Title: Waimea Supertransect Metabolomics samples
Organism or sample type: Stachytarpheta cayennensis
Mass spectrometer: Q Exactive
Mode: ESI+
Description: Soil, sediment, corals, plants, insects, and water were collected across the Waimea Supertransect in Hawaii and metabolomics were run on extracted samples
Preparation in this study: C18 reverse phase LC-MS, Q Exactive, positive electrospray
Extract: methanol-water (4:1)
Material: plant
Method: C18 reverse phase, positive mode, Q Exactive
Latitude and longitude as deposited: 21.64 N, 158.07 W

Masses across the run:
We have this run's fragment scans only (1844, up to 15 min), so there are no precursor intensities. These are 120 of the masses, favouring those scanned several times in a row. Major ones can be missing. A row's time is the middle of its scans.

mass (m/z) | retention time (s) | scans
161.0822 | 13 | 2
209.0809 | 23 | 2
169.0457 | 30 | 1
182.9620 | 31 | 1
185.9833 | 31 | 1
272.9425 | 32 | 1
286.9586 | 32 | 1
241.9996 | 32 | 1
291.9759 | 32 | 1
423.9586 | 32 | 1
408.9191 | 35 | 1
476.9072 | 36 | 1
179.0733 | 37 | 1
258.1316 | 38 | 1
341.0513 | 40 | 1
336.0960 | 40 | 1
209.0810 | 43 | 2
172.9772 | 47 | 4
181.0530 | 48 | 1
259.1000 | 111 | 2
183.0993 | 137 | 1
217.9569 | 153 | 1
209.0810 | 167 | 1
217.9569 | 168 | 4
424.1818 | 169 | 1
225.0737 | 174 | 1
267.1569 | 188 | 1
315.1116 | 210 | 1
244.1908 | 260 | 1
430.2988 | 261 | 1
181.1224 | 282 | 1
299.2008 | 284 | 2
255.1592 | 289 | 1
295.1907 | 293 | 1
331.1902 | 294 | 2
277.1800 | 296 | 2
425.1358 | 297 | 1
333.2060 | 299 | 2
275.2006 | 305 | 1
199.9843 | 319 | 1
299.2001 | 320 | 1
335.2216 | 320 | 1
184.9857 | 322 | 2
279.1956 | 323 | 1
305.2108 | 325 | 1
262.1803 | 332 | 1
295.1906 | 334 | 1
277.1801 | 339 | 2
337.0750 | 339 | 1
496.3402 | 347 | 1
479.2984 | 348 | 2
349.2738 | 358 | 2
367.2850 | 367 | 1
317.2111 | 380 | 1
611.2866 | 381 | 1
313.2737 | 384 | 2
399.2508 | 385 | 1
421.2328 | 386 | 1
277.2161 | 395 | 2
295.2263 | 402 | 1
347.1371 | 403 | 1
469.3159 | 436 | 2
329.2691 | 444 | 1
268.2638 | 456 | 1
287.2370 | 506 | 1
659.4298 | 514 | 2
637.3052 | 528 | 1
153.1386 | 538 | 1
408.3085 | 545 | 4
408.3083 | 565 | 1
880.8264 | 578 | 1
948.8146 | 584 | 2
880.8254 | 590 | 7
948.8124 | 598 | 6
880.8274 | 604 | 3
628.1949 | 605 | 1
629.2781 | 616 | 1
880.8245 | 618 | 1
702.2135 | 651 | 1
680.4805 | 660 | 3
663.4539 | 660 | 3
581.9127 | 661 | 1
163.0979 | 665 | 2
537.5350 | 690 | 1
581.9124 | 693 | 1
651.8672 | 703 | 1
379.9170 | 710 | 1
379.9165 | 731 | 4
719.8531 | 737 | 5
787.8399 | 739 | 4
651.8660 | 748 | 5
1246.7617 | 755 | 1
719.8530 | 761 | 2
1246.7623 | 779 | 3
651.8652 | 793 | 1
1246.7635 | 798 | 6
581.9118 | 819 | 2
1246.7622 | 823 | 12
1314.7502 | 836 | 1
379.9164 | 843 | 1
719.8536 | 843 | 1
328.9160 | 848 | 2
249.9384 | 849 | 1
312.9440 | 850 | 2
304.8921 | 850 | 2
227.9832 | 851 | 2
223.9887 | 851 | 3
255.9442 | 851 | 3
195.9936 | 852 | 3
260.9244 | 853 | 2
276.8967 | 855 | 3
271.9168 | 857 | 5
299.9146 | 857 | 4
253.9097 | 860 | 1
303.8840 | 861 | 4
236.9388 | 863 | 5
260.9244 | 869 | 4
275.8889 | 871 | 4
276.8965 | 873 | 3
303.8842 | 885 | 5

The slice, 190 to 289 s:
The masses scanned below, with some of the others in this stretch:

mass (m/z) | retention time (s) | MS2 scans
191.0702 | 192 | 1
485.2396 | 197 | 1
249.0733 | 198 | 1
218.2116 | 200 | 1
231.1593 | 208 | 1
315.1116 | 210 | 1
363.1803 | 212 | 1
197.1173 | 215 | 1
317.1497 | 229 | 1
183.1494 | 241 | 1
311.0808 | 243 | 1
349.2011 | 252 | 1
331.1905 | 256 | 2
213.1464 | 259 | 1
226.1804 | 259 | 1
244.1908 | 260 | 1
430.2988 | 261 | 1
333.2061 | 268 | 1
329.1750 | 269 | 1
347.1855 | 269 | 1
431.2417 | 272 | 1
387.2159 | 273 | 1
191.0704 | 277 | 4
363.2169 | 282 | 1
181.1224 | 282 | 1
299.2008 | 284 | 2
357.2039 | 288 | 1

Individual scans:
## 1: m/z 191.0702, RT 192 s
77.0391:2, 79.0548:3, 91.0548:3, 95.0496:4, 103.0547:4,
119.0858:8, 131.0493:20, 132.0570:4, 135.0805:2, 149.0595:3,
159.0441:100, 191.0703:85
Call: Ion formula C11H11O3+; adduct and structure open. (p = 1.00).
Peak assignments:
- 103.0547 C8H7+ (C3H4O3 lost)
- 119.0858 C9H11+ (C2O3 lost)
- 131.0493 C9H7O+ (C2H4O2 lost)
- 159.0441 C10H7O2+ (CH4O lost)
- 191.0703 C11H11O3+ (precursor)

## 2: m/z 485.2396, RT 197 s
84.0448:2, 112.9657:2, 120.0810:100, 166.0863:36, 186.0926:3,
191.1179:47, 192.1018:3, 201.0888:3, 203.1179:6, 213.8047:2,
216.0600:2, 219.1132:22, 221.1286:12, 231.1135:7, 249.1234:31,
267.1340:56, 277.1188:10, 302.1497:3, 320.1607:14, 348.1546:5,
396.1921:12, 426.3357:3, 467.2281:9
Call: Likely formula C25H32N4O6 ([M+H]+, ion C25H33N4O6+). (p = 1.00).
Ranked candidates for C25H32N4O6 [M+H]+:
- 0.17 CC(NC(=O)C(N)Cc1ccccc1)C(=O)NC(C(=O)NC(Cc1ccccc1)C(=O)O)C(C)O (in silico)
- 0.05 CC(O)C(NC(=O)C(Cc1ccccc1)NC(=O)CCN)C(=O)NC(Cc1ccccc1)C(=O)O
- 0.05 CC(N)C(=O)NC(Cc1ccccc1)C(=O)NC(C(=O)NC(Cc1ccccc1)C(=O)O)C(C)O (in silico)
- 0.73 something else
Peak assignments:
- 120.0810 C8H10N+
- 166.0863 C9H12NO2+
- 191.1179 C11H15N2O+
- 203.1179 C12H15N2O+
- 219.1132 C12H15N2O2+
- 221.1286 C12H17N2O2+
- 231.1135 C13H15N2O2+
- 249.1234 C13H17N2O3+
- 267.1340 C13H19N2O4+
- 277.1188 C14H17N2O4+
- 320.1607 C16H22N3O4+ (C9H11NO2 lost)
- 396.1921 C22H26N3O4+ (C3H7NO2 lost)

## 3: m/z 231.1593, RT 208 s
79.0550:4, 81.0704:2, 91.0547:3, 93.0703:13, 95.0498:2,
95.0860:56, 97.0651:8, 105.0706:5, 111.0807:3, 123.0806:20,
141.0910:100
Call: Likely formula C12H22O4 ([M+H]+, ion C12H23O4+). (p = 0.98).
Peak assignments:
- 93.0703 C7H9+
- 95.0860 C7H11+ (C5H12O4 lost)
- 97.0651 C6H9O+ (C6H14O3 lost)
- 105.0706 C8H9+
- 123.0806 C8H11O+
- 141.0910 C8H13O2+ (C4H10O2 lost)

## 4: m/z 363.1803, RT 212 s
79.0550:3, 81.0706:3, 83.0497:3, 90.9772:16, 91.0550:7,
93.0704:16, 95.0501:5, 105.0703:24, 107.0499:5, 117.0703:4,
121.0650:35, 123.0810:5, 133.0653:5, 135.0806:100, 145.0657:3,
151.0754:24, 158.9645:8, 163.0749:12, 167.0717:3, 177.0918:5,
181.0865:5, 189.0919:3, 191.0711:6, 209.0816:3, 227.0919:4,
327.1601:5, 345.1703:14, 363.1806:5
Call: Likely formula C20H26O6 ([M+H]+, ion C20H27O6+). (p = 0.82).
Peak assignments:
- 91.0550 C7H7+
- 93.0704 C7H9+
- 95.0501 C6H7O+
- 105.0703 C8H9+
- 107.0499 C7H7O+
- 117.0703 C9H9+
- 121.0650 C8H9O+
- 123.0810 C8H11O+
- 133.0653 C9H9O+
- 135.0806 C9H11O+
- 151.0754 C9H11O2+
- 163.0749 C10H11O2+
- 177.0918 C11H13O2+ (C9H14O4 lost)
- 181.0865 C10H13O3+ (C10H14O3 lost)
- 191.0711 C11H11O3+ (C9H16O3 lost)
- 227.0919 C11H15O5+ (C9H12O lost)
- 327.1601 C20H23O4+ (2 H2O lost)
- 345.1703 C20H25O5+ (H2O lost)
- 363.1806 C20H27O6+ (precursor)

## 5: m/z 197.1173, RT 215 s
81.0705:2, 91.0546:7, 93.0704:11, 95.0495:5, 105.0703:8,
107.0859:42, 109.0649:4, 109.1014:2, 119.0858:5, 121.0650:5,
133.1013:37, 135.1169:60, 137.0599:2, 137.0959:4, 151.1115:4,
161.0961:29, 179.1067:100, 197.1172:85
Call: [M+H]+, C11H16O3, CC1(C)CC(O)CC2(C)OC(=O)C=C12, Loliolide [level 2].
Peak assignments:
- 81.0705 C6H9+ (C5H8O3 lost)
- 91.0546 C7H7+ (C4H10O3 lost)
- 93.0704 C7H9+ (C4H8O3 lost)
- 95.0495 C6H7O+ (C5H10O2 lost)
- 105.0703 C8H9+ (C3H8O3 lost)
- 107.0859 C8H11+ (C3H6O3 lost)
- 109.0649 C7H9O+ (C4H8O2 lost)
- 109.1014 C8H13+ (C3H4O3 lost)
- 119.0858 C9H11+ (C2H6O3 lost)
- 121.0650 C8H9O+ (C3H8O2 lost)
- 133.1013 C10H13+ (CH2O2 + H2O lost)
- 135.1169 C10H15+ (CH2O3 lost)
- 137.0599 C8H9O2+ (C3H8O lost)
- 137.0959 C9H13O+ (C2H4O2 lost)
- 151.1115 C10H15O+ (CH2O2 lost)
- 161.0961 C11H13O+ (2 H2O lost)
- 179.1067 C11H15O2+ (H2O lost)
- 197.1172 C11H17O3+ (precursor)

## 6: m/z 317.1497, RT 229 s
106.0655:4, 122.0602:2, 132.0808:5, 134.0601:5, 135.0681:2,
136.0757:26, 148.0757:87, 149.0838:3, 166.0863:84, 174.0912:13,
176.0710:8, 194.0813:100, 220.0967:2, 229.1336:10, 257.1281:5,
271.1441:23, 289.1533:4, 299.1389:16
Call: Likely formula C17H20N2O4 ([M+H]+, ion C17H21N2O4+). (p = 0.85).
Ranked candidates for C17H20N2O4 [M+H]+:
- 0.13 Cc1c(C=O)[nH]c(Cc2[nH]c(C=O)c(C)c2CCC(=O)O)c1C (in silico)
- 0.03 Cc1c(C=O)[nH]c(Cc2[nH]c(C=O)c(CCC(=O)O)c2C)c1C (in silico)
- 0.84 something else
Peak assignments:
- 132.0808 C9H10N+ (C8H11NO4 lost)
- 134.0601 C8H8NO+ (C9H13NO3 lost)
- 136.0757 C8H10NO+ (C9H11NO3 lost)
- 148.0757 C9H10NO+ (C8H11NO3 lost)
- 166.0863 C9H12NO2+ (C8H9NO2 lost)
- 174.0912 C11H12NO+ (C6H9NO3 lost)
- 176.0710 C10H10NO2+ (C7H11NO2 lost)
- 194.0813 C10H12NO3+ (C7H9NO lost)
- 229.1336 C14H17N2O+ (C3H4O3 lost)
- 257.1281 C15H17N2O2+ (C2H4O2 lost)
- 271.1441 C16H19N2O2+ (CH2O2 lost)
- 299.1389 C17H19N2O3+ (H2O lost)

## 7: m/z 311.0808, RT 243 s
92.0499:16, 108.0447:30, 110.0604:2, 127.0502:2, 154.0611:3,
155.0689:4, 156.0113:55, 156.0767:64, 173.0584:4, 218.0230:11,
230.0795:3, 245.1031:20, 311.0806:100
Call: C12H14N4O4S, seen as [M+H]+. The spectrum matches Sulfadimethoxine, COc1cc(NS(=O)(=O)c2ccc(N)cc2)nc(OC)n1 (MSI level 2). (Benzenoids > Benzene and substituted derivatives).
Peak assignments:
- 92.0499 C6H6N+ (piece *c1ccc(N)cc1)
- 108.0447 C6H6NO+
- 110.0604 C6H8NO+
- 127.0502 C5H7N2O2+ (C7H8N2O2S lost)
- 154.0611 C6H8N3O2+ (piece *Nc1cc(OC)nc(OC)n1)
- 156.0113 C6H6NO2S+ (piece *S(=O)(=O)c1ccc(N)cc1)
- 156.0767 C6H10N3O2+ (piece *Nc1cc(OC)nc(OC)n1)
- 218.0230 C6H8N3O4S+ (piece *S(=O)(=O)Nc1cc(OC)nc(OC)n1)
- 245.1031 C12H13N4O2+ (H2O2S lost)
- 311.0806 C12H15N4O4S+ (precursor)

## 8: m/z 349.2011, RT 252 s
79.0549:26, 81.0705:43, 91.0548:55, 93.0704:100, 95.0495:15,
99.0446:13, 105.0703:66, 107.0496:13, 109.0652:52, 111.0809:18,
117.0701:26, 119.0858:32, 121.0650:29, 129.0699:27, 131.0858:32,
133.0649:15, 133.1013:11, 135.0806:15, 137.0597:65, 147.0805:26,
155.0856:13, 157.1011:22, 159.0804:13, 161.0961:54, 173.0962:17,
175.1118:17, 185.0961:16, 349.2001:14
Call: Ion formula C20H29O5+; adduct and structure open. (p = 1.00).
Peak assignments:
- 79.0549 C6H7+
- 81.0705 C6H9+
- 91.0548 C7H7+
- 93.0704 C7H9+
- 95.0495 C6H7O+
- 99.0446 C5H7O2+
- 105.0703 C8H9+
- 107.0496 C7H7O+
- 109.0652 C7H9O+
- 111.0809 C7H11O+
- 117.0701 C9H9+
- 119.0858 C9H11+
- 121.0650 C8H9O+
- 129.0699 C10H9+
- 131.0858 C10H11+
- 133.0649 C9H9O+
- 133.1013 C10H13+
- 135.0806 C9H11O+
- 137.0597 C8H9O2+
- 147.0805 C10H11O+
- 155.0856 C12H11+ (C8H18O5 lost)
- 157.1011 C12H13+ (C8H16O5 lost)
- 159.0804 C11H11O+ (C9H18O4 lost)
- 161.0961 C11H13O+ (C9H16O4 lost)
- 173.0962 C12H13O+ (C8H16O4 lost)
- 175.1118 C12H15O+ (C8H14O4 lost)
- 185.0961 C13H13O+ (C7H16O4 lost)
- 349.2001 C20H29O5+ (precursor)

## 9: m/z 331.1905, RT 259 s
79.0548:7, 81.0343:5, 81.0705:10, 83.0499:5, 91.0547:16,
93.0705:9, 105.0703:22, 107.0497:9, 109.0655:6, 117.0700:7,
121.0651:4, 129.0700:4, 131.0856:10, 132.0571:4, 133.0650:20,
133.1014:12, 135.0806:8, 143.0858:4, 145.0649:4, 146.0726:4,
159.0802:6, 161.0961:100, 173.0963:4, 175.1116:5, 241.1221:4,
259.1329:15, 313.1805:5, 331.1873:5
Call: Ion formula C20H27O4+; adduct and structure open. (p = 0.98).
Peak assignments:
- 79.0548 C6H7+
- 81.0343 C5H5O+
- 81.0705 C6H9+
- 83.0499 C5H7O+
- 91.0547 C7H7+
- 93.0705 C7H9+
- 105.0703 C8H9+
- 107.0497 C7H7O+
- 109.0655 C7H9O+
- 117.0700 C9H9+
- 121.0651 C8H9O+
- 129.0700 C10H9+
- 131.0856 C10H11+
- 133.0650 C9H9O+ (C11H18O3 lost)
- 133.1014 C10H13+ (C10H14O4 lost)
- 135.0806 C9H11O+ (C11H16O3 lost)
- 159.0802 C11H11O+ (C9H16O3 lost)
- 161.0961 C11H13O+ (C9H14O3 lost)
- 173.0963 C12H13O+ (C8H14O3 lost)
- 175.1116 C12H15O+ (C8H12O3 lost)
- 259.1329 C16H19O3+ (C4H8O lost)
- 313.1805 C20H25O3+ (H2O lost)
- 331.1873 C20H27O4+ (precursor)

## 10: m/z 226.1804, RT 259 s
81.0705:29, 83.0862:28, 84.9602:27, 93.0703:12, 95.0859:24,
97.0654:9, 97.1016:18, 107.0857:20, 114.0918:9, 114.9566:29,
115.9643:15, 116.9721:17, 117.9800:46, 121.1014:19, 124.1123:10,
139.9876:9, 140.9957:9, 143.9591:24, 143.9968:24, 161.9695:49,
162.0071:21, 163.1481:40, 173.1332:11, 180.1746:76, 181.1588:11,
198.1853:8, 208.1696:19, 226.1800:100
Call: Ion formula C13H24NO2+; adduct and structure open. (p = 1.00).
Ranked candidates:
- 0.09 13-amino-13-oxotridecanoic acid, NC(=O)CCCCCCCCCCCC(=O)O as [M+H-H2O]+ (in silico)
- 0.05 azacyclotetradecane-2,14-dione, O=C1CCCCCCCCCCCC(=O)N1 as [M+H]+
- 0.86 something else
Peak assignments:
- 81.0705 C6H9+ (C7H15NO2 lost)
- 83.0862 C6H11+ (C7H13NO2 lost)
- 93.0703 C7H9+ (C6H15NO2 lost)
- 95.0859 C7H11+ (C6H13NO2 lost)
- 97.0654 C6H9O+ (C7H15NO lost)
- 97.1016 C7H13+ (C6H11NO2 lost)
- 107.0857 C8H11+ (C5H13NO2 lost)
- 114.0918 C6H12NO+ (C7H12O lost)
- 121.1014 C9H13+ (C4H11NO2 lost)
- 124.1123 C8H14N+ (C5H10O2 lost)
- 163.1481 C12H19+ (CH5NO2 lost)
- 173.1332 C13H17+ (2 H2O + NH3 lost)
- 180.1746 C12H22N+ (CH2O2 lost)
- 181.1588 C12H21O+ (CH3NO lost)
- 198.1853 C12H24NO+ (CO lost)
- 208.1696 C13H22NO+ (H2O lost)
- 226.1800 C13H24NO2+ (precursor)

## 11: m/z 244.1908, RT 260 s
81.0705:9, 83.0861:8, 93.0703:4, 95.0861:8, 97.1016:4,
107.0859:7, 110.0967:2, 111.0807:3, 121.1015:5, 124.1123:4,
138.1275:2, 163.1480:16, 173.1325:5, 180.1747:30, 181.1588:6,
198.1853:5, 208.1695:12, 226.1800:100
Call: Likely formula C13H25NO3 ([M+H]+, ion C13H26NO3+). (p = 0.99). Likely class: Fatty Acyls.
Ranked candidates for C13H25NO3 [M+H]+:
- 0.21 13-amino-13-oxotridecanoic acid, NC(=O)CCCCCCCCCCCC(=O)O (in silico)
- 0.79 something else
Peak assignments:
- 81.0705 C6H9+ (C7H17NO3 lost)
- 83.0861 C6H11+ (C7H15NO3 lost)
- 93.0703 C7H9+
- 95.0861 C7H11+ (C6H15NO3 lost)
- 107.0859 C8H11+
- 121.1015 C9H13+
- 163.1480 C12H19+
- 173.1325 C13H17+
- 180.1747 C12H22N+ (CH2O2 + H2O lost)
- 181.1588 C12H21O+ (CH5NO2 lost)
- 198.1853 C12H24NO+ (CH2O2 lost)
- 208.1695 C13H22NO+ (2 H2O lost)
- 226.1800 C13H24NO2+ (H2O lost)

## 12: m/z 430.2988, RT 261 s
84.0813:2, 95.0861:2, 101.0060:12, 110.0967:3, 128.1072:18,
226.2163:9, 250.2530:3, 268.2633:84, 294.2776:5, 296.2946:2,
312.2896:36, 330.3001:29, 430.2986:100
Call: Candidate ion formulas, none certain: C23H44NO4S+ 0.83. If right, neutral C23H43NO4S, [M+H]+. Under C23H44NO4S+: assigned ions: 330.3001 C19H40NO3+, 312.2896 C19H38NO2+, 268.2633 C17H34NO+, 226.2163 C14H28NO+, 128.1072 C7H14NO+, 101.0060 C4H5OS+. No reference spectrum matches.

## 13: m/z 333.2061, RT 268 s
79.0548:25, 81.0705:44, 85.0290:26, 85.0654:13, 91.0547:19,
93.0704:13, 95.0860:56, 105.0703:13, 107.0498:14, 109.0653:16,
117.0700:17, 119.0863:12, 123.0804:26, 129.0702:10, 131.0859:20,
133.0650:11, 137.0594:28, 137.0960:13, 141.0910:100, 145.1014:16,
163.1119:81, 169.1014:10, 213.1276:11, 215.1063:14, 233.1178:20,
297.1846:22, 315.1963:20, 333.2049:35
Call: Ion formula C20H29O4+; adduct and structure open. (p = 0.99).
Peak assignments:
- 79.0548 C6H7+
- 81.0705 C6H9+
- 85.0290 C4H5O2+
- 85.0654 C5H9O+
- 91.0547 C7H7+
- 93.0704 C7H9+
- 95.0860 C7H11+
- 105.0703 C8H9+
- 107.0498 C7H7O+
- 109.0653 C7H9O+
- 117.0700 C9H9+
- 119.0863 C9H11+
- 123.0804 C8H11O+
- 129.0702 C10H9+
- 131.0859 C10H11+
- 133.0650 C9H9O+
- 137.0594 C8H9O2+ (C12H20O2 lost)
- 137.0960 C9H13O+ (C11H16O3 lost)
- 141.0910 C8H13O2+ (C12H16O2 lost)
- 145.1014 C11H13+ (C9H16O4 lost)
- 163.1119 C11H15O+ (C9H14O3 lost)
- 169.1014 C13H13+ (C7H16O4 lost)
- 213.1276 C15H17O+ (C5H12O3 lost)
- 215.1063 C14H15O2+ (C6H14O2 lost)
- 233.1178 C14H17O3+ (C6H12O lost)
- 297.1846 C20H25O2+ (2 H2O lost)
- 315.1963 C20H27O3+ (H2O lost)
- 333.2049 C20H29O4+ (precursor)

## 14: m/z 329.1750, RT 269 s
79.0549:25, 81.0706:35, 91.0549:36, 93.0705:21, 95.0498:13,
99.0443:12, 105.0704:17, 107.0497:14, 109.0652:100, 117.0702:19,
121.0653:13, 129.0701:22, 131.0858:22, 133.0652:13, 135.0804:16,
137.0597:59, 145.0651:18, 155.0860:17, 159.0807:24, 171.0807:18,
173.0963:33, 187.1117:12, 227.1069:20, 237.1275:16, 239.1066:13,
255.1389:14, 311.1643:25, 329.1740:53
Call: Ion formula C20H25O4+; adduct and structure open. (p = 1.00).
Peak assignments:
- 79.0549 C6H7+
- 81.0706 C6H9+
- 91.0549 C7H7+
- 93.0705 C7H9+
- 95.0498 C6H7O+
- 99.0443 C5H7O2+
- 105.0704 C8H9+
- 107.0497 C7H7O+
- 109.0652 C7H9O+
- 117.0702 C9H9+
- 121.0653 C8H9O+
- 129.0701 C10H9+
- 131.0858 C10H11+ (C10H14O4 lost)
- 133.0652 C9H9O+ (C11H16O3 lost)
- 135.0804 C9H11O+ (C11H14O3 lost)
- 137.0597 C8H9O2+ (C12H16O2 lost)
- 145.0651 C10H9O+ (C10H16O3 lost)
- 155.0860 C12H11+ (C8H14O4 lost)
- 159.0807 C11H11O+ (C9H14O3 lost)
- 171.0807 C12H11O+ (C8H14O3 lost)
- 173.0963 C12H13O+ (C8H12O3 lost)
- 187.1117 C13H15O+ (C7H10O3 lost)
- 227.1069 C15H15O2+ (C5H10O2 lost)
- 237.1275 C17H17O+ (C3H8O3 lost)
- 239.1066 C16H15O2+ (C4H10O2 lost)
- 255.1389 C17H19O2+ (C3H6O2 lost)
- 311.1643 C20H23O3+ (H2O lost)
- 329.1740 C20H25O4+ (precursor)

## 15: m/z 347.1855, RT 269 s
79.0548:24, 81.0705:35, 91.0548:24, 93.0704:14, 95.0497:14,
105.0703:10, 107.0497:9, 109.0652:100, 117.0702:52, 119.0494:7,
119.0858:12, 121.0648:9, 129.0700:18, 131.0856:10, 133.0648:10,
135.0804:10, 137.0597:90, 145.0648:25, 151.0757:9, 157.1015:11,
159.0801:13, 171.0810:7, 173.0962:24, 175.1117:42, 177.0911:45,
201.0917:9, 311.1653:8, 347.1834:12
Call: Ion formula C20H27O5+; adduct and structure open. (p = 0.99).
Peak assignments:
- 79.0548 C6H7+
- 81.0705 C6H9+
- 91.0548 C7H7+
- 93.0704 C7H9+
- 95.0497 C6H7O+
- 105.0703 C8H9+
- 107.0497 C7H7O+
- 109.0652 C7H9O+
- 117.0702 C9H9+
- 119.0494 C8H7O+
- 119.0858 C9H11+
- 121.0648 C8H9O+
- 129.0700 C10H9+
- 131.0856 C10H11+
- 133.0648 C9H9O+
- 135.0804 C9H11O+
- 137.0597 C8H9O2+
- 145.0648 C10H9O+
- 151.0757 C9H11O2+ (C11H16O3 lost)
- 157.1015 C12H13+ (C8H14O5 lost)
- 159.0801 C11H11O+ (C9H16O4 lost)
- 171.0810 C12H11O+ (C8H16O4 lost)
- 173.0962 C12H13O+ (C8H14O4 lost)
- 175.1117 C12H15O+ (C8H12O4 lost)
- 177.0911 C11H13O2+ (C9H14O3 lost)
- 201.0917 C13H13O2+ (C7H14O3 lost)
- 311.1653 C20H23O3+ (2 H2O lost)
- 347.1834 C20H27O5+ (precursor)

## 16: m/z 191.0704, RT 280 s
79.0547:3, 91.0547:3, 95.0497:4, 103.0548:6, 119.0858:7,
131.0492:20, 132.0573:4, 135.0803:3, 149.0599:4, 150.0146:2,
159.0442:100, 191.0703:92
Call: Ion formula C11H11O3+; adduct and structure open. (p = 1.00).
Peak assignments:
- 103.0548 C8H7+ (C3H4O3 lost)
- 119.0858 C9H11+ (C2O3 lost)
- 131.0492 C9H7O+ (C2H4O2 lost)
- 159.0442 C10H7O2+ (CH4O lost)
- 191.0703 C11H11O3+ (precursor)

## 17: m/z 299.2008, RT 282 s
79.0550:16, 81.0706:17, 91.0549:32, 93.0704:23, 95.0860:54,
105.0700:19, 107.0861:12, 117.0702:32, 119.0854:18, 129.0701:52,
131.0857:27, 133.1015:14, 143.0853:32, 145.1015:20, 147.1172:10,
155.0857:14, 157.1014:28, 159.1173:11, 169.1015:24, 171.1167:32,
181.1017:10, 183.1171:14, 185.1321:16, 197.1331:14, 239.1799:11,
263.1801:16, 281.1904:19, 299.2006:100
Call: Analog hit: FA 20:5;O | [M+H-H2O]+ | delta -2.0157 | -H2. That gives C20H27O2+. Treat the relationship as a lead only.
Peak assignments:
- 79.0550 C6H7+
- 81.0706 C6H9+
- 91.0549 C7H7+
- 93.0704 C7H9+
- 95.0860 C7H11+
- 105.0700 C8H9+ (C12H18O2 lost)
- 107.0861 C8H11+ (C12H16O2 lost)
- 117.0702 C9H9+ (C11H18O2 lost)
- 119.0854 C9H11+ (C11H16O2 lost)
- 129.0701 C10H9+ (C10H18O2 lost)
- 131.0857 C10H11+ (C10H16O2 lost)
- 133.1015 C10H13+ (C10H14O2 lost)
- 143.0853 C11H11+ (C9H16O2 lost)
- 145.1015 C11H13+ (C9H14O2 lost)
- 147.1172 C11H15+ (C9H12O2 lost)
- 155.0857 C12H11+ (C8H16O2 lost)
- 157.1014 C12H13+ (C8H14O2 lost)
- 159.1173 C12H15+ (C8H12O2 lost)
- 169.1015 C13H13+ (C7H14O2 lost)
- 171.1167 C13H15+ (C7H12O2 lost)
- 181.1017 C14H13+ (C6H14O2 lost)
- 183.1171 C14H15+ (C6H12O2 lost)
- 185.1321 C14H17+ (C6H10O2 lost)
- 197.1331 C15H17+ (C5H10O2 lost)
- 239.1799 C18H23+ (C2H4O2 lost)
- 263.1801 C20H23+ (2 H2O lost)
- 281.1904 C20H25O+ (H2O lost)
- 299.2006 C20H27O2+ (precursor)

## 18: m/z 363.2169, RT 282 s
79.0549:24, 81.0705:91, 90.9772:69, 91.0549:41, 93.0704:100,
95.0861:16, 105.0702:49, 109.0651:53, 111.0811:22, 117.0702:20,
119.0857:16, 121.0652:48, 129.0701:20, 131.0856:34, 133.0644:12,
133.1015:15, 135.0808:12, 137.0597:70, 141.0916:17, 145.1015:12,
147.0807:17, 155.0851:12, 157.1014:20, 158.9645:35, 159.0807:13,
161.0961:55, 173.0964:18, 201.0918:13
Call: Likely formula C21H30O5 ([M+H]+, ion C21H31O5+). (p = 0.82).
Ranked candidates for C21H30O5 [M+H]+:
- 0.06 C=C(CCCC(C)=O)C(C=O)C(CC(=O)OC)C(C=O)=CCC=C(C)C
- 0.05 Hydrocortisone, CC12CCC(=O)C=C1CCC1C2C(O)CC2(C)C1CCC2(O)C(=O)CO
- 0.03 CC12CC(=O)C(O)C=C1CCC1C2C(O)CC2(C)C(C(=O)CO)CCC12
- 0.86 something else
Peak assignments:
- 79.0549 C6H7+
- 81.0705 C6H9+
- 91.0549 C7H7+
- 93.0704 C7H9+
- 95.0861 C7H11+
- 105.0702 C8H9+
- 109.0651 C7H9O+
- 111.0811 C7H11O+
- 117.0702 C9H9+
- 119.0857 C9H11+
- 121.0652 C8H9O+
- 129.0701 C10H9+
- 131.0856 C10H11+
- 133.0644 C9H9O+
- 133.1015 C10H13+
- 135.0808 C9H11O+
- 137.0597 C8H9O2+
- 141.0916 C8H13O2+
- 145.1015 C11H13+
- 147.0807 C10H11O+
- 155.0851 C12H11+
- 157.1014 C12H13+
- 159.0807 C11H11O+
- 161.0961 C11H13O+
- 173.0964 C12H13O+ (C9H18O4 lost)
- 201.0918 C13H13O2+ (C8H18O3 lost)

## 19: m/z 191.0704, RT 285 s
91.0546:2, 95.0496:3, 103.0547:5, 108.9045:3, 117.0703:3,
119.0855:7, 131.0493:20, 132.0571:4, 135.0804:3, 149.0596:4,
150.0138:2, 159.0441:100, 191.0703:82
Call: Ion formula C11H11O3+; adduct and structure open. (p = 1.00).
Peak assignments:
- 103.0547 C8H7+ (C3H4O3 lost)
- 119.0855 C9H11+ (C2O3 lost)
- 131.0493 C9H7O+ (C2H4O2 lost)
- 159.0441 C10H7O2+ (CH4O lost)
- 191.0703 C11H11O3+ (precursor)

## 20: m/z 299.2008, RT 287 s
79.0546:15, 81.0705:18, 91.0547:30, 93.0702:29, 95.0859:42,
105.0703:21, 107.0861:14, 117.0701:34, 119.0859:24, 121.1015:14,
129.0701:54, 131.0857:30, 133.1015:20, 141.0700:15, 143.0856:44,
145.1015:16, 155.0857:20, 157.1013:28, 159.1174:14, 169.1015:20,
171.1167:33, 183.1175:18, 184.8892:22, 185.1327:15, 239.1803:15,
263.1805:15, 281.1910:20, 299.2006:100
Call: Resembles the [M+H-H2O]+ spectrum of FA 20:5;O (m/z 301.2162); the precursor differs by -H2. That gives C20H27O2+. The scaffold is a hypothesis.
Peak assignments:
- 79.0546 C6H7+
- 81.0705 C6H9+
- 91.0547 C7H7+
- 93.0702 C7H9+
- 95.0859 C7H11+
- 105.0703 C8H9+ (C12H18O2 lost)
- 107.0861 C8H11+ (C12H16O2 lost)
- 117.0701 C9H9+ (C11H18O2 lost)
- 119.0859 C9H11+ (C11H16O2 lost)
- 121.1015 C9H13+ (C11H14O2 lost)
- 129.0701 C10H9+ (C10H18O2 lost)
- 131.0857 C10H11+ (C10H16O2 lost)
- 133.1015 C10H13+ (C10H14O2 lost)
- 141.0700 C11H9+ (C9H18O2 lost)
- 143.0856 C11H11+ (C9H16O2 lost)
- 145.1015 C11H13+ (C9H14O2 lost)
- 155.0857 C12H11+ (C8H16O2 lost)
- 157.1013 C12H13+ (C8H14O2 lost)
- 159.1174 C12H15+ (C8H12O2 lost)
- 169.1015 C13H13+ (C7H14O2 lost)
- 171.1167 C13H15+ (C7H12O2 lost)
- 183.1175 C14H15+ (C6H12O2 lost)
- 185.1327 C14H17+ (C6H10O2 lost)
- 239.1803 C18H23+ (C2H4O2 lost)
- 263.1805 C20H23+ (2 H2O lost)
- 281.1910 C20H25O+ (H2O lost)
- 299.2006 C20H27O2+ (precursor)

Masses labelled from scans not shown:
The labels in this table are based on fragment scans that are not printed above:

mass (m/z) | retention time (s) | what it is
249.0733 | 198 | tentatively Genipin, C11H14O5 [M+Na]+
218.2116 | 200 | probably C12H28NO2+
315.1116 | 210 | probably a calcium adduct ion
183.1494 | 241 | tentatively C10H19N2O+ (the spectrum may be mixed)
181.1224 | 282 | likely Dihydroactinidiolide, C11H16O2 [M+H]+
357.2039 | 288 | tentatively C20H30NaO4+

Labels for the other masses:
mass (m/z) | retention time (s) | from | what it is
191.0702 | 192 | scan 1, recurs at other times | C11H11O3+ (perhaps background, or a peak's tail)
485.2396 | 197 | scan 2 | probably C25H32N4O6 [M+H]+
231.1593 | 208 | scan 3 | probably C12H22O4 [M+H]+
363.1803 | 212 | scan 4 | probably C20H26O6 [M+H]+
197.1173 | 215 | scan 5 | putatively Loliolide, C11H16O3 [M+H]+
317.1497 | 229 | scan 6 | probably C17H20N2O4 [M+H]+
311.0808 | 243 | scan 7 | putatively Sulfadimethoxine, C12H14N4O4S [M+H]+, often an added standard
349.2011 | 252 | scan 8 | C20H29O5+
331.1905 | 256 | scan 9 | C20H27O4+
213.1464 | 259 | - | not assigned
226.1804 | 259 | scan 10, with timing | probably [M+H-H2O]+ of the molecule that gives 244.1908 (C13H25NO3)
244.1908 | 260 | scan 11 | probably C13H25NO3 [M+H]+
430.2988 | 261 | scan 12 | not assigned
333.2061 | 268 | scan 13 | C20H29O4+
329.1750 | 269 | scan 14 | C20H25O4+
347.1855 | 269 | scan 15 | C20H27O5+
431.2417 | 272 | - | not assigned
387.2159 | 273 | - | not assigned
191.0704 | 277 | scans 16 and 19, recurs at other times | C11H11O3+ (perhaps background, or a peak's tail)
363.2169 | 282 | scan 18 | probably C21H30O5 [M+H]+
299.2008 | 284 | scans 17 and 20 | C20H27O2+

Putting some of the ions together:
- At 260 s, 2 masses probably come from one molecule, C13H25NO3: 244.1908 [M+H]+ and 226.1804 [M+H-H2O]+.